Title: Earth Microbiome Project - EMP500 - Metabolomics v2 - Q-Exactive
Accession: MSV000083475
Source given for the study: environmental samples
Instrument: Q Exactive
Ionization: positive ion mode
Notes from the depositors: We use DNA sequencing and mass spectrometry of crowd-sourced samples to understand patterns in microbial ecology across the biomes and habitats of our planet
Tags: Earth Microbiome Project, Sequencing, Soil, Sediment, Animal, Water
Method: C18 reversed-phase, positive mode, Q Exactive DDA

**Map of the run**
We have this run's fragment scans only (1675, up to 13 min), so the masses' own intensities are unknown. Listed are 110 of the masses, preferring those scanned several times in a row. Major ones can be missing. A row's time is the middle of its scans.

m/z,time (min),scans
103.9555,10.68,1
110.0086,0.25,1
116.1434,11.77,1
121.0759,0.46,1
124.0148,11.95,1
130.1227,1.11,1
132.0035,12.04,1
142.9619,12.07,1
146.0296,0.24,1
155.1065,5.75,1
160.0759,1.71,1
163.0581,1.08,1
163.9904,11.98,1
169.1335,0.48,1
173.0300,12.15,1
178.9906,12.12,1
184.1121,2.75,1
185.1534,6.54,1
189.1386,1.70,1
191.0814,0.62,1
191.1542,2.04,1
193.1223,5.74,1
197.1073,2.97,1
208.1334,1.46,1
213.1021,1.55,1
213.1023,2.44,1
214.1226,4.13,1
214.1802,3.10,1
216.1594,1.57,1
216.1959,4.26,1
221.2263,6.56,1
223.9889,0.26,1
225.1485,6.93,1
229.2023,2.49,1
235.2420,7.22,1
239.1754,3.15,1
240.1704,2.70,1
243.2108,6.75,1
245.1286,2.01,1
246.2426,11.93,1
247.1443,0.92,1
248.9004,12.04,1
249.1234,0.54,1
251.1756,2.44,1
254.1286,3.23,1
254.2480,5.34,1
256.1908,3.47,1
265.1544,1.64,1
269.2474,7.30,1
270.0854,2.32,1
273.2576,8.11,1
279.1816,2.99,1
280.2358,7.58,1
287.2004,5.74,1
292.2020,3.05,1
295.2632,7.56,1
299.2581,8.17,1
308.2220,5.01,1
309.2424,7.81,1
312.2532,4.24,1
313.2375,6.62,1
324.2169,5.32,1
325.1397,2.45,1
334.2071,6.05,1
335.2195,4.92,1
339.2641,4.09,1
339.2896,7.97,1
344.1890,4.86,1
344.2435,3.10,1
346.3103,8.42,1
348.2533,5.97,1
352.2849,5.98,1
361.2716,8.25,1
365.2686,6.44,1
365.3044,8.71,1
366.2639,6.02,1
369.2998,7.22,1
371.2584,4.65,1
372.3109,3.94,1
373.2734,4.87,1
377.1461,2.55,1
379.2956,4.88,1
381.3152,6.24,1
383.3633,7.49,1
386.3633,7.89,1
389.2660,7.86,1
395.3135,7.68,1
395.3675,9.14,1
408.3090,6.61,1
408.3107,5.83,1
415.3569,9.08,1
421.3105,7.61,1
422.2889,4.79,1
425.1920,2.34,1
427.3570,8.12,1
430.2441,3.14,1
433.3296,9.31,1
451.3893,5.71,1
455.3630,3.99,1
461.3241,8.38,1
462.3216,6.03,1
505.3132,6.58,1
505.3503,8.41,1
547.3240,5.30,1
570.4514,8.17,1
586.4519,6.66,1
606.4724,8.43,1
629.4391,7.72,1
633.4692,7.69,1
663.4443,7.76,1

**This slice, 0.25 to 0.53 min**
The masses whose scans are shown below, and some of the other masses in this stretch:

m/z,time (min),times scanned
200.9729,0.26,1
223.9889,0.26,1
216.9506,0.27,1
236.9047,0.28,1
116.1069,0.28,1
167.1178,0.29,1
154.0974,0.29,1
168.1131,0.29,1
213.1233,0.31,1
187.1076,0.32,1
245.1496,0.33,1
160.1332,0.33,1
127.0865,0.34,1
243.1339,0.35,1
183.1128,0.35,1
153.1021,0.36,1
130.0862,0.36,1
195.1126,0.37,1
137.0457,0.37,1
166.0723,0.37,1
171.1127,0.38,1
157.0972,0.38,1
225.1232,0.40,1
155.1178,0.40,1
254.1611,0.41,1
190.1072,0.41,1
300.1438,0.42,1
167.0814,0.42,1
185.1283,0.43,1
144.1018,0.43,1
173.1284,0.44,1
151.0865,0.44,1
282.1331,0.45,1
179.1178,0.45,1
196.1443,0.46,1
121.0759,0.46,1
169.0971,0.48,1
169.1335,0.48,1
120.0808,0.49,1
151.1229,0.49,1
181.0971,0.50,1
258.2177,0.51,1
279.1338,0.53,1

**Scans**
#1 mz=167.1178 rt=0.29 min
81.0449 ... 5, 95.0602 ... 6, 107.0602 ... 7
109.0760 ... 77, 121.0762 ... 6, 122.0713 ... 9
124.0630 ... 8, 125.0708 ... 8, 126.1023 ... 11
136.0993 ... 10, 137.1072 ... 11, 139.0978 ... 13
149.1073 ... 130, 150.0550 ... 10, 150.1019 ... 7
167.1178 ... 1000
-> The ion is C9H15N2O+.
Peak assignments:
- 167.1178 C9H15N2O+ precursor
- 149.1073 C9H13N2+ (H2O lost)
- 137.1072 C8H13N2+ (CH2O lost)
- 125.0708 C6H9N2O+ (C3H6 lost)
- 121.0762 C7H9N2+ (C2H6O lost)
- 109.0760 C6H9N2+ (C3H6O lost)
- 107.0602 C6H7N2+ (C3H8O lost)
- 95.0602 C5H7N2+ (C4H8O lost)
- 81.0449 C4H5N2+ (C5H10O lost)

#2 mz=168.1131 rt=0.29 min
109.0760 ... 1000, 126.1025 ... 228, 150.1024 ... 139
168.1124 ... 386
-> C8H14N3O+; most likely C8H13N3O as [M+H]+. No structure assigned.
Candidates for C8H13N3O [M+H]+, with the chance of each:
- N-[2-(1-methylimidazol-4-yl)ethyl]acetamide, CC(=O)NCCc1cn(C)cn1: 0.17
- CC(=O)N(C)CCc1c[nH]cn1 (in silico): 0.12
- N-[2-(2-methyl-1H-imidazol-5-yl)ethyl]acetamide, CC(=O)NCCc1cnc(C)[nH]1: 0.09
- not listed: 0.62
Peak assignments:
- 168.1124 C8H14N3O+ precursor
- 150.1024 C8H12N3+ (H2O lost)
- 126.1025 C6H12N3+ (C2H2O lost)
- 109.0760 C6H9N2+ (C2H5NO lost)

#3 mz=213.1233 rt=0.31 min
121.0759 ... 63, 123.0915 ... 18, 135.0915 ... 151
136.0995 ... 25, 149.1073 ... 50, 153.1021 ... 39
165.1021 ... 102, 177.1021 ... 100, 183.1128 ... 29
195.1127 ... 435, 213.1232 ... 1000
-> C10H17N2O3+; most likely C10H16N2O3 as [M+H]+. No structure assigned.
Peak assignments:
- 213.1232 C10H17N2O3+ precursor
- 195.1127 C10H15N2O2+ (H2O lost)
- 183.1128 C9H15N2O2+ (CH2O lost)
- 177.1021 C10H13N2O+ (2 H2O lost)
- 165.1021 C9H13N2O+ (CH4O2 lost)
- 153.1021 C8H13N2O+ (C2H4O2 lost)
- 149.1073 C9H13N2+ (CH2O2 + H2O lost)
- 135.0915 C8H11N2+ (C2H6O3 lost)
- 123.0915 C7H11N2+ (C3H6O3 lost)
- 121.0759 C7H9N2+ (C3H8O3 lost)

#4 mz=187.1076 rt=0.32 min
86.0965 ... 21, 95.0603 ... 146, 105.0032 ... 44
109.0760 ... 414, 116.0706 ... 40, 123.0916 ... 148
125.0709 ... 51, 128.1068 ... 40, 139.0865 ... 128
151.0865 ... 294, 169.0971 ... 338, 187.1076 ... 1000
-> C8H15N2O3+; most likely C8H14N2O3 as [M+H]+. No structure assigned.
Peak assignments:
- 187.1076 C8H15N2O3+ precursor
- 169.0971 C8H13N2O2+ (H2O lost)
- 151.0865 C8H11N2O+ (2 H2O lost)
- 139.0865 C7H11N2O+ (CH4O2 lost)
- 128.1068 C7H14NO+ (CHNO2 lost)
- 125.0709 C6H9N2O+ (C2H6O2 lost)
- 123.0916 C7H11N2+ (CH2O2 + H2O lost)
- 116.0706 C5H10NO2+ (C3H5NO lost)
- 109.0760 C6H9N2+ (C2H6O3 lost)
- 95.0603 C5H7N2+ (C3H8O3 lost)
- 86.0965 C5H12N+

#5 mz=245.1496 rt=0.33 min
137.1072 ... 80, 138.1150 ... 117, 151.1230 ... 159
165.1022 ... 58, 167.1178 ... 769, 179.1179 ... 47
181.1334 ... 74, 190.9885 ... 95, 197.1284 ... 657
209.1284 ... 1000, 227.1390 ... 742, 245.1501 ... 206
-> C11H21N2O4+; most likely C11H20N2O4 as [M+H]+. No structure assigned.
Candidates for C11H20N2O4 [M+H]+, with the chance of each:
- CCCCc1ncc(C(O)C(O)C(O)CO)[nH]1 (in silico): 0.20
- not listed: 0.80
Peak assignments:
- 245.1501 C11H21N2O4+ precursor
- 227.1390 C11H19N2O3+ (H2O lost)
- 209.1284 C11H17N2O2+ (2 H2O lost)
- 197.1284 C10H17N2O2+ (CH4O2 lost)
- 181.1334 C10H17N2O+ (CH2O2 + H2O lost)
- 179.1179 C10H15N2O+
- 167.1178 C9H15N2O+ (C2H6O3 lost)
- 165.1022 C9H13N2O+
- 151.1230 C9H15N2+ (C2H6O4 lost)
- 137.1072 C8H13N2+

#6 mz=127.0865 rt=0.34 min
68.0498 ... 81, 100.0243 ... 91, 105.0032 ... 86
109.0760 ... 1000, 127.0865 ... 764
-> C6H11N2O+; most likely C6H10N2O as [M+H]+. No structure assigned.
Peak assignments:
- 127.0865 C6H11N2O+ precursor
- 109.0760 C6H9N2+ (H2O lost)
- 68.0498 C4H6N+ (C2H5NO lost)

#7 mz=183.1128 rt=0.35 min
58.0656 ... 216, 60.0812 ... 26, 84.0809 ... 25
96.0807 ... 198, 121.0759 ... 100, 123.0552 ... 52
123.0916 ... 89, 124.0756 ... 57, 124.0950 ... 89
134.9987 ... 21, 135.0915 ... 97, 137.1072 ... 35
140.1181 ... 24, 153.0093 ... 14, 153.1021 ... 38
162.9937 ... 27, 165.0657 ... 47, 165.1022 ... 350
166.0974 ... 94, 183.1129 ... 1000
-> C9H15N2O2+; most likely C9H14N2O2 as [M+H]+. No structure assigned.
Peak assignments:
- 183.1129 C9H15N2O2+ precursor
- 165.1022 C9H13N2O+ (H2O lost)
- 153.1021 C8H13N2O+ (CH2O lost)
- 137.1072 C8H13N2+ (CH2O2 lost)
- 135.0915 C8H11N2+ (CH4O2 lost)
- 124.0756 C7H10NO+ (C2H5NO lost)
- 123.0916 C7H11N2+ (C2H4O2 lost)
- 123.0552 C6H7N2O+ (C3H8O lost)
- 121.0759 C7H9N2+ (C2H6O2 lost)
- 96.0807 C6H10N+ (C3H5NO2 lost)
- 84.0809 C5H10N+ (C4H5NO2 lost)
- 60.0812 C3H10N+
- 58.0656 C3H8N+

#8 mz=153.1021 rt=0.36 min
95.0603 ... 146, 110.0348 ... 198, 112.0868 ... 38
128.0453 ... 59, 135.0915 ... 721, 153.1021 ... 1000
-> C8H13N2O+; most likely C8H12N2O as [M+H]+. No structure assigned.
Peak assignments:
- 153.1021 C8H13N2O+ precursor
- 135.0915 C8H11N2+ (H2O lost)
- 95.0603 C5H7N2+ (C3H6O lost)

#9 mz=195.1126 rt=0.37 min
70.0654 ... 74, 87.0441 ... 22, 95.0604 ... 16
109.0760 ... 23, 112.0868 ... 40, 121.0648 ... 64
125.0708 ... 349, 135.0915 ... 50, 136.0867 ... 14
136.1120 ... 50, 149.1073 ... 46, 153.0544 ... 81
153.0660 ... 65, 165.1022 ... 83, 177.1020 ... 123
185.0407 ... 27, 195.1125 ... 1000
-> Tentative composition C10H15N2O2+.
Peak assignments:
- 195.1125 C10H15N2O2+ precursor
- 177.1020 C10H13N2O+ (H2O lost)
- 165.1022 C9H13N2O+ (CH2O lost)
- 153.0660 C7H9N2O2+ (C3H6 lost)
- 149.1073 C9H13N2+ (CH2O2 lost)
- 136.1120 C9H14N+ (CHNO2 lost)
- 135.0915 C8H11N2+ (C2H4O2 lost)
- 125.0708 C6H9N2O+ (C4H6O lost)
- 121.0648 C8H9O+ (C2H6N2O lost)
- 109.0760 C6H9N2+ (C4H6O2 lost)
- 95.0604 C5H7N2+
- 87.0441 C4H7O2+
- 70.0654 C4H8N+

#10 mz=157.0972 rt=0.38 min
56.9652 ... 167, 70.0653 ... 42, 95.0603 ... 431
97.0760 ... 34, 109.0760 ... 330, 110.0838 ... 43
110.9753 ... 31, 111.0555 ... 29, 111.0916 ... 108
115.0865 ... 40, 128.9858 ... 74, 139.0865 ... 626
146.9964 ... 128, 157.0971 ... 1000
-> C7H13N2O2+; most likely C7H12N2O2 as [M+H]+. No structure assigned.
Candidates for C7H12N2O2 [M+H]+, with the chance of each:
- Cn1cncc1CC(O)CO (in silico): 0.12
- Cc1[nH]cnc1CC(O)CO (in silico): 0.03
- Cn1cnc(CC(O)CO)c1 (in silico): 0.03
- not listed: 0.82
Peak assignments:
- 157.0971 C7H13N2O2+ precursor
- 139.0865 C7H11N2O+ (H2O lost)
- 115.0865 C5H11N2O+ (C2H2O lost)
- 111.0916 C6H11N2+ (CH2O2 lost)
- 111.0555 C5H7N2O+ (C2H6O lost)
- 109.0760 C6H9N2+ (CH4O2 lost)
- 97.0760 C5H9N2+ (C2H4O2 lost)
- 95.0603 C5H7N2+ (C2H6O2 lost)
- 70.0653 C4H8N+ (C3H5NO2 lost)

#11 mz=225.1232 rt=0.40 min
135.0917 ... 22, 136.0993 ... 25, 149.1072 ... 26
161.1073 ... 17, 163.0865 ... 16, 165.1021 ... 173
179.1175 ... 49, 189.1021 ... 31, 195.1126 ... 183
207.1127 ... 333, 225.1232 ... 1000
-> The ion is C11H17N2O3+.
Peak assignments:
- 225.1232 C11H17N2O3+ precursor
- 207.1127 C11H15N2O2+ (H2O lost)
- 195.1126 C10H15N2O2+ (CH2O lost)
- 189.1021 C11H13N2O+ (2 H2O lost)
- 179.1175 C10H15N2O+ (CH2O2 lost)
- 165.1021 C9H13N2O+ (C2H4O2 lost)
- 163.0865 C9H11N2O+ (C2H6O2 lost)
- 161.1073 C10H13N2+ (CH2O2 + H2O lost)
- 149.1072 C9H13N2+ (C2H4O3 lost)
- 135.0917 C8H11N2+ (C3H6O3 lost)

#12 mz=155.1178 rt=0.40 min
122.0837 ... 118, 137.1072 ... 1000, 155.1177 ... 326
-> The ion is C8H15N2O+.
Candidates for C8H14N2O [M+H]+, with the chance of each:
- (2-tert-butyl-1H-imidazol-5-yl)methanol, CC(C)(C)c1ncc(CO)[nH]1: 0.10
- (5-methyl-2-propan-2-yl-1H-imidazol-4-yl)methanol, Cc1[nH]c(C(C)C)nc1CO: 0.05
- (2-butyl-1H-imidazol-5-yl)methanol, CCCCc1ncc(CO)[nH]1: 0.04
- not listed: 0.81
Peak assignments:
- 155.1177 C8H15N2O+ precursor
- 137.1072 C8H13N2+ (H2O lost)
- 122.0837 C7H10N2+•

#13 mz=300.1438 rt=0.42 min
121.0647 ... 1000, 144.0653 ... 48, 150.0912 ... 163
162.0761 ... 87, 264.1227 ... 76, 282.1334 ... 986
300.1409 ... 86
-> C14H22NO6+; most likely C14H21NO6 as [M+H]+. No structure assigned.
Candidates for C14H21NO6 [M+H]+, with the chance of each:
- Oc1ccc(CCNCC2(O)OCC(O)C(O)C2O)cc1 (in silico): 0.06
- OCC1OC(O)(CNCCc2ccc(O)cc2)C(O)C1O (in silico): 0.05
- not listed: 0.89
Peak assignments:
- 300.1409 C14H22NO6+ precursor
- 282.1334 C14H20NO5+ (H2O lost)
- 264.1227 C14H18NO4+ (2 H2O lost)
- 162.0761 C6H12NO4+
- 150.0912 C9H12NO+
- 144.0653 C6H10NO3+
- 121.0647 C8H9O+

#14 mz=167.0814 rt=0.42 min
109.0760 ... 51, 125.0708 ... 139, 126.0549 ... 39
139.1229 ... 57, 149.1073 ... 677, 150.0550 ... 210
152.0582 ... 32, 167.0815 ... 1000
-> C8H11N2O2+; most likely C8H10N2O2 as [M+H]+. No structure assigned.

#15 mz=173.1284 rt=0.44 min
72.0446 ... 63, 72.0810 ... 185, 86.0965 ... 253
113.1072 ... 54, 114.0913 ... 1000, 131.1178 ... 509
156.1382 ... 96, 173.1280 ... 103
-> Level 2: N-(4-acetamidobutyl)acetamide | C8H16N2O2 | [M+H]+ | CC(=O)NCCCCNC(C)=O.
Peak assignments:
- 173.1280 C8H17N2O2+ precursor
- 131.1178 C6H15N2O+ (C2H2O lost)
- 114.0913 C6H12NO+ (*CCCCNC(C)=O)
- 113.1072 C6H13N2+ (C2H4O2 lost)
- 86.0965 C5H12N+ (C3H5NO2 lost)
- 72.0810 C4H10N+
- 72.0446 C3H6NO+

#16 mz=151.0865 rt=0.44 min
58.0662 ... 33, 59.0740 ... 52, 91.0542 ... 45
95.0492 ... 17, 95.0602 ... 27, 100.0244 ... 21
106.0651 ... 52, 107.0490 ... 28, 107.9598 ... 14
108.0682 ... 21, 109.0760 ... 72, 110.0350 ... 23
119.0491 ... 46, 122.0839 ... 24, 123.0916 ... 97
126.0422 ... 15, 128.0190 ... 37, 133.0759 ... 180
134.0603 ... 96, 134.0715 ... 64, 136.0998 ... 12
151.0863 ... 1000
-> The ion is C8H11N2O+.
Peak assignments:
- 151.0863 C8H11N2O+ precursor
- 134.0603 C8H8NO+ (NH3 lost)
- 133.0759 C8H9N2+ (H2O lost)
- 123.0916 C7H11N2+ (CO lost)
- 122.0839 C7H10N2+•
- 109.0760 C6H9N2+ (C2H2O lost)
- 108.0682 C6H8N2+•
- 107.0490 C7H7O+ (CH4N2 lost)
- 106.0651 C7H8N+ (CH3NO lost)
- 95.0602 C5H7N2+ (C3H4O lost)
- 95.0492 C6H7O+ (C2H4N2 lost)
- 91.0542 C7H7+ (CH4N2O lost)

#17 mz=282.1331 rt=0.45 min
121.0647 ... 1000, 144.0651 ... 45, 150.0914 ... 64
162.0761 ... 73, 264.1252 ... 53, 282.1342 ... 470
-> Appears at about the same time as scan 13, and the two masses fit one molecule, C14H21NO6, as [M+H]+ there and [M+H-H2O]+ here. That would make the ion C14H20NO5+.
Peak assignments:
- 282.1342 C14H20NO5+ precursor
- 162.0761 C6H12NO4+
- 150.0914 C9H12NO+
- 144.0651 C6H10NO3+
- 121.0647 C8H9O+

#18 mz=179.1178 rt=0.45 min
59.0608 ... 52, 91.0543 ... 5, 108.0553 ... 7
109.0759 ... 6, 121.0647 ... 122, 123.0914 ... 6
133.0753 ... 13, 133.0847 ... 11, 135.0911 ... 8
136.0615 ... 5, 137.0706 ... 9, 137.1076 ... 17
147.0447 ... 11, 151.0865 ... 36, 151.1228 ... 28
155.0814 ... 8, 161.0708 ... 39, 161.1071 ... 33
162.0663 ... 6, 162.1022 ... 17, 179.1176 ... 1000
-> The ion is C10H15N2O+.
Peak assignments:
- 179.1176 C10H15N2O+ precursor
- 161.1071 C10H13N2+ (H2O lost)
- 151.1228 C9H15N2+ (CO lost)
- 151.0865 C8H11N2O+ (C2H4 lost)
- 137.1076 C8H13N2+ (C2H2O lost)
- 137.0706 C7H9N2O+ (C3H6 lost)
- 135.0911 C8H11N2+ (C2H4O lost)
- 133.0753 C8H9N2+ (C2H6O lost)
- 123.0914 C7H11N2+ (C3H4O lost)
- 121.0647 C8H9O+ (C2H6N2 lost)
- 109.0759 C6H9N2+ (C4H6O lost)
- 91.0543 C7H7+ (C3H8N2O lost)
- 59.0608 C2H7N2+

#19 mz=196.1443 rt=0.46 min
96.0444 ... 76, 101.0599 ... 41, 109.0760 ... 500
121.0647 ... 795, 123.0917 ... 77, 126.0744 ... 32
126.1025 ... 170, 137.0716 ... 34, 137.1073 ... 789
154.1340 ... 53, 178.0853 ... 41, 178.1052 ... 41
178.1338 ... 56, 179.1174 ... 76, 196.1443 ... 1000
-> Tentative composition C10H18N3O+.
Peak assignments:
- 196.1443 C10H18N3O+ precursor
- 179.1174 C10H15N2O+ (NH3 lost)
- 178.1338 C10H16N3+ (H2O lost)
- 154.1340 C8H16N3+ (C2H2O lost)
- 137.1073 C8H13N2+ (C2H5NO lost)
- 137.0716 C7H9N2O+ (C3H9N lost)
- 126.1025 C6H12N3+ (C4H6O lost)
- 123.0917 C7H11N2+ (C3H7NO lost)
- 121.0647 C8H9O+ (C2H9N3 lost)
- 109.0760 C6H9N2+ (C4H9NO lost)
- 96.0444 C5H6NO+

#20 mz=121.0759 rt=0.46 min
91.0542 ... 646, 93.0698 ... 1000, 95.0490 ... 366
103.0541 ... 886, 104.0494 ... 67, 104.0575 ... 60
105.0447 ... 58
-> C7H9N2+; most likely C7H8N2 as [M+H]+. No structure assigned.

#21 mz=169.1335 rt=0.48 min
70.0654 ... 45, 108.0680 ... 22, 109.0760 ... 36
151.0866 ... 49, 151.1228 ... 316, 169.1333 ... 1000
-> The ion is C9H17N2O+.
Peak assignments:
- 169.1333 C9H17N2O+ precursor
- 151.1228 C9H15N2+ (H2O lost)
- 109.0760 C6H9N2+ (C3H8O lost)
- 70.0654 C4H8N+ (C5H9NO lost)

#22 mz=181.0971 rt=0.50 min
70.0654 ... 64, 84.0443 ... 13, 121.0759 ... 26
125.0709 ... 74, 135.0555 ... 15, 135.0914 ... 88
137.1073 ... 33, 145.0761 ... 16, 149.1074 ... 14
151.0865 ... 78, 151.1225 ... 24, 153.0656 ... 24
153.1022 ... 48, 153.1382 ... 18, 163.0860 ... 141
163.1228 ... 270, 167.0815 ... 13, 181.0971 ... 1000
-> The ion is C9H13N2O2+.
Peak assignments:
- 181.0971 C9H13N2O2+ precursor
- 167.0815 C8H11N2O2+ (CH2 lost)
- 163.0860 C9H11N2O+ (H2O lost)
- 153.1022 C8H13N2O+ (CO lost)
- 153.0656 C7H9N2O2+ (C2H4 lost)
- 151.0865 C8H11N2O+ (CH2O lost)
- 145.0761 C9H9N2+ (2 H2O lost)
- 137.1073 C8H13N2+ (CO2 lost)
- 135.0914 C8H11N2+ (CH2O2 lost)
- 135.0555 C7H7N2O+ (C2H6O lost)
- 125.0709 C6H9N2O+ (C3H4O lost)
- 121.0759 C7H9N2+ (C2H4O2 lost)
- 84.0443 C4H6NO+ (C5H7NO lost)
- 70.0654 C4H8N+

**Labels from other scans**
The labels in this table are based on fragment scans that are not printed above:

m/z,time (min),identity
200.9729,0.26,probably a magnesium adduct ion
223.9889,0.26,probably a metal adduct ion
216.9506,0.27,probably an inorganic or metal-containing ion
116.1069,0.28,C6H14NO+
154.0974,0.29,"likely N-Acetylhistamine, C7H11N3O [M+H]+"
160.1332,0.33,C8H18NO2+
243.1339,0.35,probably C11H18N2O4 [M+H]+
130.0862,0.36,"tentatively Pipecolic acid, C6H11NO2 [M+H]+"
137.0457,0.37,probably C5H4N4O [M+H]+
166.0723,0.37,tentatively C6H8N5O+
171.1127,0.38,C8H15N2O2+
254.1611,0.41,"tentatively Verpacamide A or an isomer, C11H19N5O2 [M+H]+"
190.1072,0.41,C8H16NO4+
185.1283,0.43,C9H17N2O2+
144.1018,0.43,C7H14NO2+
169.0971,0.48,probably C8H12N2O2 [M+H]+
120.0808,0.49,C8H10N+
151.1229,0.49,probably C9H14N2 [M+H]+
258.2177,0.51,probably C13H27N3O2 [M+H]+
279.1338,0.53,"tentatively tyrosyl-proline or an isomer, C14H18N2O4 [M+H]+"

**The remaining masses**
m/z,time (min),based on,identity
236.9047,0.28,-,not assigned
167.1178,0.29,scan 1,C9H15N2O+
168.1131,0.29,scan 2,probably C8H13N3O [M+H]+
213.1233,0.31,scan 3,probably C10H16N2O3 [M+H]+
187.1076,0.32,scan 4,probably C8H14N2O3 [M+H]+
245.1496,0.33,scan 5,probably C11H20N2O4 [M+H]+
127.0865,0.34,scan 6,probably C6H10N2O [M+H]+
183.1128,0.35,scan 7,probably C9H14N2O2 [M+H]+
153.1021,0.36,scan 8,probably C8H12N2O [M+H]+
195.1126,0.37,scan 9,tentatively C10H15N2O2+
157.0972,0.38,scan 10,probably C7H12N2O2 [M+H]+
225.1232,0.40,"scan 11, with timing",probably [M+H-H2O]+ of the molecule that gives 243.1339 (C11H18N2O4)
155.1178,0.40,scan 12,C8H15N2O+
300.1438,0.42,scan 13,probably C14H21NO6 [M+H]+
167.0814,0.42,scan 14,probably C8H10N2O2 [M+H]+
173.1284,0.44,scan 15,"putatively N-(4-acetamidobutyl)acetamide, C8H16N2O2 [M+H]+"
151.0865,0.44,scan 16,C8H11N2O+
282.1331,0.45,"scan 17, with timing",probably [M+H-H2O]+ of the molecule that gives 300.1438 (C14H21NO6)
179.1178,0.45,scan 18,C10H15N2O+
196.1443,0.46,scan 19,tentatively C10H18N3O+
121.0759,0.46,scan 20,probably C7H8N2 [M+H]+
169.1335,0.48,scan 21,C9H17N2O+
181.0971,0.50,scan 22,C9H13N2O2+

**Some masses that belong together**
- At 0.35 min, 2 masses probably come from one molecule, C11H18N2O4: 243.1339 [M+H]+ and 225.1232 [M+H-H2O]+.
- At 0.42 min, 2 masses probably come from one molecule, C14H21NO6: 300.1438 [M+H]+ and 282.1331 [M+H-H2O]+.